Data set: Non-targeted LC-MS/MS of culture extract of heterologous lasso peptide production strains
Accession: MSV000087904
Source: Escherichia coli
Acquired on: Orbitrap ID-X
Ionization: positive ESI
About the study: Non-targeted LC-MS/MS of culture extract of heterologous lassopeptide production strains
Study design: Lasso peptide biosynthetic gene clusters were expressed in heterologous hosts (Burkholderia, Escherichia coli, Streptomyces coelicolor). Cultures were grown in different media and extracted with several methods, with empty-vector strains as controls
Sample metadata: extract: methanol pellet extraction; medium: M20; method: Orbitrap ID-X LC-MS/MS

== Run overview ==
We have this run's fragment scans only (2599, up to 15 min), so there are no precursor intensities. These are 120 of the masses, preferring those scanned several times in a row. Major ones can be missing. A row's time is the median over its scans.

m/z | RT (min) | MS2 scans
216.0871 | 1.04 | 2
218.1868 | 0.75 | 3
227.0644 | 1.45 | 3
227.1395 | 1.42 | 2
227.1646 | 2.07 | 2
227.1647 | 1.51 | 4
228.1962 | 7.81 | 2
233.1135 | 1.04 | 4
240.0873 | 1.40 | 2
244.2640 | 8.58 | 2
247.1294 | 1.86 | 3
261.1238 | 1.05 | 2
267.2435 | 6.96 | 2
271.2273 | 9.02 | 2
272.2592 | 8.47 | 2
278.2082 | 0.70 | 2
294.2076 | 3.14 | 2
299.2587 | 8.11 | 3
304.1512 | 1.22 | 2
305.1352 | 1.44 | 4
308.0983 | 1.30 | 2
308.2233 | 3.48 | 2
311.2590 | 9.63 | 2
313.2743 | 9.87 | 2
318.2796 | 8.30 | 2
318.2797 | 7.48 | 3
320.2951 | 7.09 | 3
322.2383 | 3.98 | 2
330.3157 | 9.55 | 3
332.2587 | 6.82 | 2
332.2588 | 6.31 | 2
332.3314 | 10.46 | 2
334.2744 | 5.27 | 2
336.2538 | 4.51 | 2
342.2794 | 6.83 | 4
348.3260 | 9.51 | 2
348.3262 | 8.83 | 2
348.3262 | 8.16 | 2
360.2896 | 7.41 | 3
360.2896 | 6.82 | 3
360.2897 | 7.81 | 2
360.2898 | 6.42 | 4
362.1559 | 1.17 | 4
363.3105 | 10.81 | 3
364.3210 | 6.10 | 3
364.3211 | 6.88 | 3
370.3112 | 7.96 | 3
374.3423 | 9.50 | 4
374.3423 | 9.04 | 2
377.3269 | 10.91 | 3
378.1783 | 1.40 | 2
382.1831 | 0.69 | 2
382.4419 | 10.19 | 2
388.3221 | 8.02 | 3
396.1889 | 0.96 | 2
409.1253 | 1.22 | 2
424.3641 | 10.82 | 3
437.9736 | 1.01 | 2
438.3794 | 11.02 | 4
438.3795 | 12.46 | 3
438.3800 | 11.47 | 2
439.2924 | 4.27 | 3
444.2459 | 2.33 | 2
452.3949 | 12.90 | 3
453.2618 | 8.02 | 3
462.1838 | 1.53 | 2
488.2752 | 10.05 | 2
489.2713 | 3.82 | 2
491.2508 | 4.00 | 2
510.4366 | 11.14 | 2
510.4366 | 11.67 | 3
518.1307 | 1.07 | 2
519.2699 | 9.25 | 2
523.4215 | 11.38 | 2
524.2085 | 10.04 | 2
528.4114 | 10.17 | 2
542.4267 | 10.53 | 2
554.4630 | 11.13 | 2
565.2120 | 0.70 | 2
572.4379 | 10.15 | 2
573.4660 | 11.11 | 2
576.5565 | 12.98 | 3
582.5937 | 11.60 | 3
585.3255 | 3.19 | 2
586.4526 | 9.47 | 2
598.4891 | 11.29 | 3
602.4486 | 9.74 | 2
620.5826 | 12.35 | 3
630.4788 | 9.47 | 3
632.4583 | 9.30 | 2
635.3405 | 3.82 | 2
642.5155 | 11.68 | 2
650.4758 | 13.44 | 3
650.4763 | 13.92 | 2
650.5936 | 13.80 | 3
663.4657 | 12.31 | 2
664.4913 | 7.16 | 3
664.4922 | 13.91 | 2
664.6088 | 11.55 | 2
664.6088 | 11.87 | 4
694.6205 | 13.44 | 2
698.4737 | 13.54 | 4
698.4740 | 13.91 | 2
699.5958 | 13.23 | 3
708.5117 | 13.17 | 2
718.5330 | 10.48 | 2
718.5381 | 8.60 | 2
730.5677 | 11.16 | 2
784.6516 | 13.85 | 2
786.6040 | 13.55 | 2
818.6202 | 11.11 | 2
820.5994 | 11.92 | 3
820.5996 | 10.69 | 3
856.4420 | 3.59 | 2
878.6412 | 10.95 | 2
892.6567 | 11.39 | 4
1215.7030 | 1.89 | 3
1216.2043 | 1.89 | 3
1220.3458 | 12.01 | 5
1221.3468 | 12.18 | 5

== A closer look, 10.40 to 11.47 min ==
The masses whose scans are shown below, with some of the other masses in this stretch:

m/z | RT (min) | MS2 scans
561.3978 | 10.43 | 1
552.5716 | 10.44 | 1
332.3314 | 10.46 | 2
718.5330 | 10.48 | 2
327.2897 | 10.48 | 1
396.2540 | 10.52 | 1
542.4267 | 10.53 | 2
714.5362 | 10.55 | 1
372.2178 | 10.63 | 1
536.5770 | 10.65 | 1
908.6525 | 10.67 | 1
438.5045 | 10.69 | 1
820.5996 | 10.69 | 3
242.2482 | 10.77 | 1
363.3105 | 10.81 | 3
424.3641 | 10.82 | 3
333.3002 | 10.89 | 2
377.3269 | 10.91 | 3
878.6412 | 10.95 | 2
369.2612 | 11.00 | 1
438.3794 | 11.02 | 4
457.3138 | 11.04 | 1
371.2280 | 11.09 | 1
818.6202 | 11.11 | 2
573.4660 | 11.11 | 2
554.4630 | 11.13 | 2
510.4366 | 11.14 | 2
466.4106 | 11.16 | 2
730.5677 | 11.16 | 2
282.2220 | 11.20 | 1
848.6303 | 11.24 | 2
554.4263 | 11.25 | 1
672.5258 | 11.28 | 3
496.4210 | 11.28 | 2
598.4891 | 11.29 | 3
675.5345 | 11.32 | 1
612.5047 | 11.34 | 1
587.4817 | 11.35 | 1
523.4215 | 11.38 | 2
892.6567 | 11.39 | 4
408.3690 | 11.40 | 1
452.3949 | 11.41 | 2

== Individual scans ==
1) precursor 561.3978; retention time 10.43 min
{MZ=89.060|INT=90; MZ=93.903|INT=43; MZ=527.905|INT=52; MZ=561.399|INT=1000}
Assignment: Best ion formula, uncertain: C28H58NaO9+.

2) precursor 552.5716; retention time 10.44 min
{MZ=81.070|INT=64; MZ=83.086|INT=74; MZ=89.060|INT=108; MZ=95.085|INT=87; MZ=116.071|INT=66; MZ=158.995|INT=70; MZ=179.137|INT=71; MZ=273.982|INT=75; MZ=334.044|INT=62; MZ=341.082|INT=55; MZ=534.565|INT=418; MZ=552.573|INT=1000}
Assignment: Best ion formula, uncertain: C36H74NO2+.

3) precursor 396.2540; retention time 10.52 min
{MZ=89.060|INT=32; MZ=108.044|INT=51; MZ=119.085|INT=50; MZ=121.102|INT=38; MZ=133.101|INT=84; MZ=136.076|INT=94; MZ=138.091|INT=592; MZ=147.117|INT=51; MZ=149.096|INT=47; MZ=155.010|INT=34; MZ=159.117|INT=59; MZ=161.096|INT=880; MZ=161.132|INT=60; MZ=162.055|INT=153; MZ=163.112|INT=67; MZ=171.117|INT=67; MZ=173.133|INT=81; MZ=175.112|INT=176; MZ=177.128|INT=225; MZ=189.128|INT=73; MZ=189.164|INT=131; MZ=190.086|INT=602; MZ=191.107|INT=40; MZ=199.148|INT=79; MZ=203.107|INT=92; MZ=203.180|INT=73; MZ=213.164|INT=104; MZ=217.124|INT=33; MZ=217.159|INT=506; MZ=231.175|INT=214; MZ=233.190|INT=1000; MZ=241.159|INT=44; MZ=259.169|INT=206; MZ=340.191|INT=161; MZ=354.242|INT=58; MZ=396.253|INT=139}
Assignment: C25H34NO3+; most likely C25H33NO3 as [M+H]+. No structure assigned.

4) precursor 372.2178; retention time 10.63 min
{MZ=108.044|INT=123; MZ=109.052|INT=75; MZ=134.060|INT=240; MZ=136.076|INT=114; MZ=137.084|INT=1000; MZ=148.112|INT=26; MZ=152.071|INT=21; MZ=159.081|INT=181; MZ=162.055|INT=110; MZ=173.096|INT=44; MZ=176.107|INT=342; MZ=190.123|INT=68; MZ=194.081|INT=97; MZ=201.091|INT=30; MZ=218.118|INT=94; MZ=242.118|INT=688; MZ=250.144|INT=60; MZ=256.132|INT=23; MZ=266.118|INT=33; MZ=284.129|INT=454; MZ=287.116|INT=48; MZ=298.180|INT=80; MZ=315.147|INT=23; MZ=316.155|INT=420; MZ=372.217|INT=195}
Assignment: Composition C22H30NO4+; not identified further.

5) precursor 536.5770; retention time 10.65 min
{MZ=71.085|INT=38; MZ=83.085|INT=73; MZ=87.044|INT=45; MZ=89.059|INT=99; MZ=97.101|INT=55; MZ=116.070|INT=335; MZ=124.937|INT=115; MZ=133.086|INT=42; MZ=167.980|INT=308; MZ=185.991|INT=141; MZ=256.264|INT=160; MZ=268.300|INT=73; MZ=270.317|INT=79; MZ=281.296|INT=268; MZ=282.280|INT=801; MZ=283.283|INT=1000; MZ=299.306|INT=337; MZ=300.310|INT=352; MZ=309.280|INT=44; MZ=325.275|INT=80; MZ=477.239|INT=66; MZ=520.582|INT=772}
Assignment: Best ion formula, uncertain: C36H74NO+. Much of the strong signal is not assigned to this ion.

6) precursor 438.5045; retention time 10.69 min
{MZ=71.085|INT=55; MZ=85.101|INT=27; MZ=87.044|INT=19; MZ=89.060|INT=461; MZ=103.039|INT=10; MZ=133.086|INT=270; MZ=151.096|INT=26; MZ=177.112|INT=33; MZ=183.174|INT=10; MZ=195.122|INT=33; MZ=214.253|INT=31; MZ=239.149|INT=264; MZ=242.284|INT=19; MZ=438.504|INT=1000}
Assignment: Fragments with one fitting formula: 151.096 C6H15O4+, 133.086 C6H13O3+, 89.060 C4H9O2+, 85.101 C6H13+, 71.085 C5H11+. Commonly read as 133.086 (polyethylene glycol unit), 89.060 (polyethylene glycol unit), though other structures fit. No formula scored well. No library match.

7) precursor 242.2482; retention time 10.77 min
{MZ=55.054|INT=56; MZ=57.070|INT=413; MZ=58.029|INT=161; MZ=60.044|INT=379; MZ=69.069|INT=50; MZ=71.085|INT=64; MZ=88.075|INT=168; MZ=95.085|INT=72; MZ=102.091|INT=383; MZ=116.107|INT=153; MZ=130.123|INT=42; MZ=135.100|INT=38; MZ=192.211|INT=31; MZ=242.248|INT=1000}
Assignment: C15H32NO+; most likely C15H31NO as [M+H]+. No structure assigned.
Candidates for C15H31NO [M+H]+, with the chance of each: 20% Pentadecanamide, CCCCCCCCCCCCCCC(N)=O | 6% N-tridecylacetamide, CCCCCCCCCCCCCNC(C)=O | 74% other

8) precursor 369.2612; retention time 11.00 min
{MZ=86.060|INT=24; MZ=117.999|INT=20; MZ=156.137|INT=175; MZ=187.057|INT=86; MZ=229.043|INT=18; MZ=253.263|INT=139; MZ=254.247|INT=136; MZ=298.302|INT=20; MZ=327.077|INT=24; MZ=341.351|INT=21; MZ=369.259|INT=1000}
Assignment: Fragments with one fitting formula: 86.060 C4H8NO+. No formula scored well. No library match.

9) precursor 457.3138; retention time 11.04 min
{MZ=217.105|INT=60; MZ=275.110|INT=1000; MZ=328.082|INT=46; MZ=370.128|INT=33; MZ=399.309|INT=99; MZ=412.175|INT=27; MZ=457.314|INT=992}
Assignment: C23H46NaO7+; most likely C23H46O7 as [M+Na]+. No structure assigned.
Candidates for C23H46O7 [M+Na]+, with the chance of each: 26% CCCCCCCCCCCCCOCCOCCOCCOCCOCC(=O)O | 74% other

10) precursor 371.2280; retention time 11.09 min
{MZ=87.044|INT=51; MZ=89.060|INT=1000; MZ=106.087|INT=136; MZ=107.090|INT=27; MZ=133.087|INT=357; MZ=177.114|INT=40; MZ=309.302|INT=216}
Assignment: Composition C16H35O9+; not identified further. May be an in-source fragment.

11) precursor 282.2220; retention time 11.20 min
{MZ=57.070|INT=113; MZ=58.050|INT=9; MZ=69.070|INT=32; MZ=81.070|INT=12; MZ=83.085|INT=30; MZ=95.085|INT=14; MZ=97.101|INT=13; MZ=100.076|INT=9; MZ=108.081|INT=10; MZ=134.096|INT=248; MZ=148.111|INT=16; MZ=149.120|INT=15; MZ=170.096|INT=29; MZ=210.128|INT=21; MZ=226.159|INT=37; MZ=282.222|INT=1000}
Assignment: Neutral formula C20H27N ([M+H]+); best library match DBDPA, SMILES c1(Nc2ccc(C(C)(C)C)cc2)ccc(C(C)(C)C)cc1.

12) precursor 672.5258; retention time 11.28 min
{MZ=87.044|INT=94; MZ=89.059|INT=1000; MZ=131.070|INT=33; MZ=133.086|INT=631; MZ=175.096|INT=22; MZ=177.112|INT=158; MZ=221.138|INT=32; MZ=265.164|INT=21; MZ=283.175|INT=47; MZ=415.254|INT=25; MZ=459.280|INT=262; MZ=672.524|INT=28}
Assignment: C34H74NO11+; most likely C34H70O11 as [M+NH4]+. No structure assigned. Likely class: Organooxygen compounds.
Candidates for C34H70O11 [M+NH4]+, with the chance of each: 28% CCCCCCCCCCCCCCOCCOCCOCCOCCOCCOCCOCCOCCOCCOCCO | 5% CCCCCCCCCCCCC(C)OCCOCCOCCOCCOCCOCCOCCOCCOCCOCCO (in silico) | 67% other

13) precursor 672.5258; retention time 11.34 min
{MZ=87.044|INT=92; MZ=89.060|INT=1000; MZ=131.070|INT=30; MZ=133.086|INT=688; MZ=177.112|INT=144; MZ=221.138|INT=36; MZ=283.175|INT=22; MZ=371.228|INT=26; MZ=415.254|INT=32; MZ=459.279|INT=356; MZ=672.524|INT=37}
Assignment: C34H74NO11+; most likely C34H70O11 as [M+NH4]+. No structure assigned. Likely class: Organooxygen compounds.
Candidates for C34H70O11 [M+NH4]+, with the chance of each: 28% CCCCCCCCCCCCCCOCCOCCOCCOCCOCCOCCOCCOCCOCCOCCO | 5% CCCCCCCCCCCCC(C)OCCOCCOCCOCCOCCOCCOCCOCCOCCOCCO (in silico) | 67% other

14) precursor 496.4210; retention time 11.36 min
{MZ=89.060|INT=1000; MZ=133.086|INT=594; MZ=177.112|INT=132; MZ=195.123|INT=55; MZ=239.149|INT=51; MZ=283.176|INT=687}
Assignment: C26H58NO7+; most likely C26H54O7 as [M+NH4]+. No structure assigned. Likely class: Organooxygen compounds.

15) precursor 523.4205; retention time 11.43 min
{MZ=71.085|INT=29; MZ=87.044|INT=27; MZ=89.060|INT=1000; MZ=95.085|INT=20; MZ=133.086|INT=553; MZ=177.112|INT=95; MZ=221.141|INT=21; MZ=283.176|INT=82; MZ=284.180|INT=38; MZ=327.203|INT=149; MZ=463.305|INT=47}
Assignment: C28H59O8+; most likely C28H58O8 as [M+H]+. No structure assigned.
Candidates for C28H58O8 [M+H]+, with the chance of each: 40% CCCCCCCCCCCCCCOCCOCCOCCOCCOCCOCCOCCO | 4% CCCCCCCCCCCCC(C)OCCOCCOCCOCCOCCOCCOCCO (in silico) | 56% other

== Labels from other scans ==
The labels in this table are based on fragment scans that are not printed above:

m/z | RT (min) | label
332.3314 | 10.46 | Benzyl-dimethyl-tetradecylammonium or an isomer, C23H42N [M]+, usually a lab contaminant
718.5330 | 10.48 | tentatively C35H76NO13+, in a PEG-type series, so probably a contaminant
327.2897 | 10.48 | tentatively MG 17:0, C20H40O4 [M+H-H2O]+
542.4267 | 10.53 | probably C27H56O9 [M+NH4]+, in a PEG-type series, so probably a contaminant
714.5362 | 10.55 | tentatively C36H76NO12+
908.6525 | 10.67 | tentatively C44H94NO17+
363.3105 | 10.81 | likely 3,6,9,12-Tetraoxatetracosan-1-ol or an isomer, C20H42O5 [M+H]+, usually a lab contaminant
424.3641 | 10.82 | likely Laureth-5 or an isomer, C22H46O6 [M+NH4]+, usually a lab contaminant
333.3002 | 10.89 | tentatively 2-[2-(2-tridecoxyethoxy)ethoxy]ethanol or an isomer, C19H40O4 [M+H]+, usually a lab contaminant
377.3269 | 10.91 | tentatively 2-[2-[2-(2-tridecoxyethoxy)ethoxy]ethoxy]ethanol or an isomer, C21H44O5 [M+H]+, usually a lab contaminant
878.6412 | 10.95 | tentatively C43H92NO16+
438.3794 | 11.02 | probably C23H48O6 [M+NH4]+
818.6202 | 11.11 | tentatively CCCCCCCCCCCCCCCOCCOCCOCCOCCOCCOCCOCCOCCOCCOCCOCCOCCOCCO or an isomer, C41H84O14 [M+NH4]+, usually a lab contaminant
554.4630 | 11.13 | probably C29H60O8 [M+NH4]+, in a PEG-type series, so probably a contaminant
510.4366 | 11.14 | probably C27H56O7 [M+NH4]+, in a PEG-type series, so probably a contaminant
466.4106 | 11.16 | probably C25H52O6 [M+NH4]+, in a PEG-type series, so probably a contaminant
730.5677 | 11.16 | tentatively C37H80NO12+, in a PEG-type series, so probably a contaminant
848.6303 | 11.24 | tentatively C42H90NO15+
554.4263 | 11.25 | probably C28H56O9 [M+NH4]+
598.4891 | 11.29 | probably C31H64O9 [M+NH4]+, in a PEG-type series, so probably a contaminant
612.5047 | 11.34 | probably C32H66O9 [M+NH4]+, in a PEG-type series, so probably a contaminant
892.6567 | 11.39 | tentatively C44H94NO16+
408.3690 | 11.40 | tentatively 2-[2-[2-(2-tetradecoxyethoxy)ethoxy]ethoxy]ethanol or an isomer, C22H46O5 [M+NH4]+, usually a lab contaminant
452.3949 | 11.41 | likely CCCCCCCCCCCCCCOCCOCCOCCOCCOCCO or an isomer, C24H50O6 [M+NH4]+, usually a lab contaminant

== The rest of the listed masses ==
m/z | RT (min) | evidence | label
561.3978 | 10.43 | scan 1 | tentatively C28H58NaO9+
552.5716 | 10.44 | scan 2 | tentatively C36H74NO2+
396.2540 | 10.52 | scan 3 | probably C25H33NO3 [M+H]+
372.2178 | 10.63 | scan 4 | C22H30NO4+
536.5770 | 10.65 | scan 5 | tentatively C36H74NO+ (the spectrum may be mixed)
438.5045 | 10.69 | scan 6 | not assigned
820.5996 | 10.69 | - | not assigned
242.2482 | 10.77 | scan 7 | probably C15H31NO [M+H]+
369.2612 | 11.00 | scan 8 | not assigned
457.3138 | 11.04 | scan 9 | probably C23H46O7 [M+Na]+
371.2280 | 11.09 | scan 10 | probably C16H35O9+
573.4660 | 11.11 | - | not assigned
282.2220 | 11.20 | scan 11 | putatively DBDPA, C20H27N [M+H]+, usually a lab contaminant
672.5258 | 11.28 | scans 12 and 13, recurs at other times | probably C34H70O11 [M+NH4]+ (perhaps background, or a peak's tail)
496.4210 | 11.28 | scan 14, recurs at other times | probably C26H54O7 [M+NH4]+ (perhaps background, or a peak's tail)
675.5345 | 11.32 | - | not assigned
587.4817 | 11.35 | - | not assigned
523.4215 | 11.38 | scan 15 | probably C28H58O8 [M+H]+